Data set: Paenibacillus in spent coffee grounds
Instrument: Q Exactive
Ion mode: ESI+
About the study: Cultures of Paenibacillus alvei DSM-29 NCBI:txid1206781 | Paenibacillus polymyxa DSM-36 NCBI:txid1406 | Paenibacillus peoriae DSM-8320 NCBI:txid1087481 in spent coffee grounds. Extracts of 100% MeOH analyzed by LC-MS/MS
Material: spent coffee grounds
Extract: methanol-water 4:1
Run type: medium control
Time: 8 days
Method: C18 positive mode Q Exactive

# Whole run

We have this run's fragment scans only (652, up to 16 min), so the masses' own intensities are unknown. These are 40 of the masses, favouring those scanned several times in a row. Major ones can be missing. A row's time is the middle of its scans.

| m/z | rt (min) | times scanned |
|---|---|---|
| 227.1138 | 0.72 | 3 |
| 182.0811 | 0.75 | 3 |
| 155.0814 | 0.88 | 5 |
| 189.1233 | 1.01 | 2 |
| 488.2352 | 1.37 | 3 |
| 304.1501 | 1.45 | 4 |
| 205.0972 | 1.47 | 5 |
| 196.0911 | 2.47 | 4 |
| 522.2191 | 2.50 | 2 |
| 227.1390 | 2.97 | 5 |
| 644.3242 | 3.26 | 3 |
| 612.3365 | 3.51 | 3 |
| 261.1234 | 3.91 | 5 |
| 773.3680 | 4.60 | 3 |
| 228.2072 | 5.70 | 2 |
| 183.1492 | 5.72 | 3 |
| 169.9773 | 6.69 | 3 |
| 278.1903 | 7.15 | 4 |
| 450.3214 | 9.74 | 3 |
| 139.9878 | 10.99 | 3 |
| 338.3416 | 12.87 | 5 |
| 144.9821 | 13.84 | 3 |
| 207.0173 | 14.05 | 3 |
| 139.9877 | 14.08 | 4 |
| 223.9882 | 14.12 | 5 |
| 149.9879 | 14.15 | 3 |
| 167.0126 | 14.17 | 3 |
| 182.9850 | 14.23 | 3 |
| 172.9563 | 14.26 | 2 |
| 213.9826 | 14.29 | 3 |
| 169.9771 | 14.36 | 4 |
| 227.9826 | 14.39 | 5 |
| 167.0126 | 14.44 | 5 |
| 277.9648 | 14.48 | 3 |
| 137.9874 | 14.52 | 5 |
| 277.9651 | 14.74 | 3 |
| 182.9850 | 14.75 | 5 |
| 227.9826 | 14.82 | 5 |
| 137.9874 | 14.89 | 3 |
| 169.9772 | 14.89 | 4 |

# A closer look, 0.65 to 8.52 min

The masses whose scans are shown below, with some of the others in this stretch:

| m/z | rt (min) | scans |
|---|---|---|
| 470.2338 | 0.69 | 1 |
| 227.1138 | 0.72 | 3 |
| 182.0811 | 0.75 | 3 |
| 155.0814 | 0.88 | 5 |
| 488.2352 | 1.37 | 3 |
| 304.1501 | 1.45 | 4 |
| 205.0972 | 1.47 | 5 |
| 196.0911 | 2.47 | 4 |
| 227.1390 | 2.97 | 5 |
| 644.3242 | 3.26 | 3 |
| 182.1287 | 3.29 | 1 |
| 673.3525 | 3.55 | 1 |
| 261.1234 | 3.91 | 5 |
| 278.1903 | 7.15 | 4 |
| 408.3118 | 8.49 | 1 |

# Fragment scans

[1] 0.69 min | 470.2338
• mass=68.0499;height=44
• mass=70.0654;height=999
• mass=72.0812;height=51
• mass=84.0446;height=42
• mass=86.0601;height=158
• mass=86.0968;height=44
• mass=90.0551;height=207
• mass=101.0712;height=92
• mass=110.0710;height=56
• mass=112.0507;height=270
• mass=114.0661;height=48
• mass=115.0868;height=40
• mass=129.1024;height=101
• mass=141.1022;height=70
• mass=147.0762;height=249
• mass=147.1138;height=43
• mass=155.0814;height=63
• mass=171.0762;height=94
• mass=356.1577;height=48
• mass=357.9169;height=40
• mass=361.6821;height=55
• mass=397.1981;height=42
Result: Formula candidates: C18H36N3O11+ 0.54. Under C18H36N3O11+: assigned ions: 171.0762 C7H11N2O3+, 155.0814 C7H11N2O2+, 147.1138 C6H15N2O2+, 147.0762 C5H11N2O3+, 141.1022 C7H13N2O+, 129.1024 C6H13N2O+, 115.0868 C5H11N2O+, 114.0661 C4H8N3O+, 112.0507 C4H6N3O+, 110.0710 C5H8N3+, 101.0712 C4H9N2O+, 90.0551 C3H8NO2+, 86.0968 C5H12N+, 86.0601 C4H8NO+, 84.0446 C4H6NO+, 72.0812 C4H10N+, 70.0654 C4H8N+, 68.0499 C4H6N+.

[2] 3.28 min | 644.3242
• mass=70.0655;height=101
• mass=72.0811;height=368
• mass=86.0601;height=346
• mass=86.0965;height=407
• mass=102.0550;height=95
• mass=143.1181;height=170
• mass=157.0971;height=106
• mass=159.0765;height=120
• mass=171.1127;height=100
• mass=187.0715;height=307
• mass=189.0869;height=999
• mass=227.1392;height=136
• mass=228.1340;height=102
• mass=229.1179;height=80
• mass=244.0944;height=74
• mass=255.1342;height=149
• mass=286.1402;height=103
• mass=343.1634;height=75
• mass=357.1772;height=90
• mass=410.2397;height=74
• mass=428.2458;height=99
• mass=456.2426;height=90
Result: C27H46N7O11+; most likely C27H45N7O11 as [M+H]+. No structure assigned. Estimated probability 0.89.
Peak assignments: 70.0655: C4H8N+; 72.0811: C4H10N+; 86.0601: C4H8NO+; 86.0965: C5H12N+; 102.0550: C4H8NO2+; 143.1181: C7H15N2O+; 157.0971: C7H13N2O2+; 159.0765: C6H11N2O3+; 171.1127: C8H15N2O2+; 187.0715: C7H11N2O4+; 189.0869: C7H13N2O4+; 227.1392: C11H19N2O3+; 228.1340: C10H18N3O3+; 229.1179: C10H17N2O4+; 244.0944: C10H10N7O+; 255.1342: C12H19N2O4+; 357.1772: C15H25N4O6+; 428.2458: C14H34N7O8+

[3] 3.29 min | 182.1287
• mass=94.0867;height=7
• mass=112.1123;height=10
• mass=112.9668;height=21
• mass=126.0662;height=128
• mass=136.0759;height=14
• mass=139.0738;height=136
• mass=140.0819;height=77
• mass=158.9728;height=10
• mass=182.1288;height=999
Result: Best ion formula, uncertain: C9H16N3O+. Estimated probability 0.58.
Peak assignments: 112.1123: C7H14N+ loss of C2H2N2O; 126.0662: C5H8N3O+ loss of C4H8; 136.0759: C8H10NO+ loss of CH6N2; 139.0738: C6H9N3O+•; 140.0819: C6H10N3O+ loss of C3H6; 182.1288: C9H16N3O+ (precursor)

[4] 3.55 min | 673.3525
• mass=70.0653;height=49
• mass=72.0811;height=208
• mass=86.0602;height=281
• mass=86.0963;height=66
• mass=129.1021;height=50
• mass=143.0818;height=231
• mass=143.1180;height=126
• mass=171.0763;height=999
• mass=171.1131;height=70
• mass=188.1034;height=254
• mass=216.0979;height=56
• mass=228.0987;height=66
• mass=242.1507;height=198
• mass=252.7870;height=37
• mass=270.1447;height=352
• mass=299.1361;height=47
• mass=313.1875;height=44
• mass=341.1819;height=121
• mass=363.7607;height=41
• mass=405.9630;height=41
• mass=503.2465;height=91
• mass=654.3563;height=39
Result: C28H49N8O11+; most likely C28H48N8O11 as [M+H]+. No structure assigned. Estimated probability 0.89.
Peak assignments: 70.0653: C4H8N+; 72.0811: C4H10N+; 86.0602: C4H8NO+; 86.0963: C5H12N+; 129.1021: C6H13N2O+; 143.0818: C6H11N2O2+; 143.1180: C7H15N2O+; 171.0763: C7H11N2O3+; 171.1131: C8H15N2O2+; 188.1034: C7H14N3O3+; 216.0979: C8H14N3O4+; 242.1507: C11H20N3O3+; 270.1447: C12H20N3O4+; 299.1361: C13H15N8O+; 341.1819: C15H25N4O5+; 503.2465: C20H35N6O9+ loss of C8H14N2O2

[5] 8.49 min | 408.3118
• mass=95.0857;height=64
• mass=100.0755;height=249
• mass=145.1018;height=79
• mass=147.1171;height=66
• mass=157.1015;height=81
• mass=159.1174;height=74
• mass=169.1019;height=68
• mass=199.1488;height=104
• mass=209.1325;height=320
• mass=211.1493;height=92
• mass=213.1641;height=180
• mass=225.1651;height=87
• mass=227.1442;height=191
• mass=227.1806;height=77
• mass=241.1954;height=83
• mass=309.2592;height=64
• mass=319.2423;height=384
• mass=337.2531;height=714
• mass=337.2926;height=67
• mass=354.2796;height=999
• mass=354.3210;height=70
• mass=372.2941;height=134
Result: C24H42NO4+; most likely C24H41NO4 as [M+H]+. No structure assigned. Estimated probability 0.90. Likely class: Steroids and steroid derivatives.
Peak assignments: 95.0857: C7H11+; 100.0755: C5H10NO+; 145.1018: C11H13+; 147.1171: C11H15+; 157.1015: C12H13+; 159.1174: C12H15+; 169.1019: C13H13+; 199.1488: C15H19+; 209.1325: C16H17+; 213.1641: C16H21+; 319.2423: C24H31+; 337.2531: C24H33O+; 354.2796: C24H36NO+ loss of 3 H2O
Possible structures for C24H41NO4 [M+H]+ (probability): CC(CCC(N)=O)C1CCC2C3C(O)CC4CC(O)CCC4(C)C3CC(O)C12C, p=0.45; CC(CCC(=O)O)C1CCC2C3C(O)CC4CC(N)CCC4(C)C3CC(O)C12C, p=0.05; something else, p=0.50

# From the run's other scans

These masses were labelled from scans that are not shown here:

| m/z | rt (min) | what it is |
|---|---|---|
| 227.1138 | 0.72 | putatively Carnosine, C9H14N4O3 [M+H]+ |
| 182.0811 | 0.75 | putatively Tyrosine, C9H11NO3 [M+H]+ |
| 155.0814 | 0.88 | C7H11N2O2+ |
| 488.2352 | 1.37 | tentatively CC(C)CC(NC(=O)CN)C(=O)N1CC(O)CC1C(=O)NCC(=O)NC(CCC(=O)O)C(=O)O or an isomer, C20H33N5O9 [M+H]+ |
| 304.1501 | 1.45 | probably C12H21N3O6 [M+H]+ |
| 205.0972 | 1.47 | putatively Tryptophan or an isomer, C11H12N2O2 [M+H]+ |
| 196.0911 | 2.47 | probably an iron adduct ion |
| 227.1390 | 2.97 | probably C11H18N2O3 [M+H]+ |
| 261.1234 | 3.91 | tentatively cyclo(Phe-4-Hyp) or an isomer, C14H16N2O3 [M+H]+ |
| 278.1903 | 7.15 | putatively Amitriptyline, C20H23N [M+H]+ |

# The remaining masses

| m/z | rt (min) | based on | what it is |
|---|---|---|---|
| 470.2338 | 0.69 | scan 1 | unknown |
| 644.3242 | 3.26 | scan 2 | probably C27H45N7O11 [M+H]+ |
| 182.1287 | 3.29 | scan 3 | tentatively C9H16N3O+ |
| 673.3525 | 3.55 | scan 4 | probably C28H48N8O11 [M+H]+ |
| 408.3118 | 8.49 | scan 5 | probably C24H41NO4 [M+H]+ |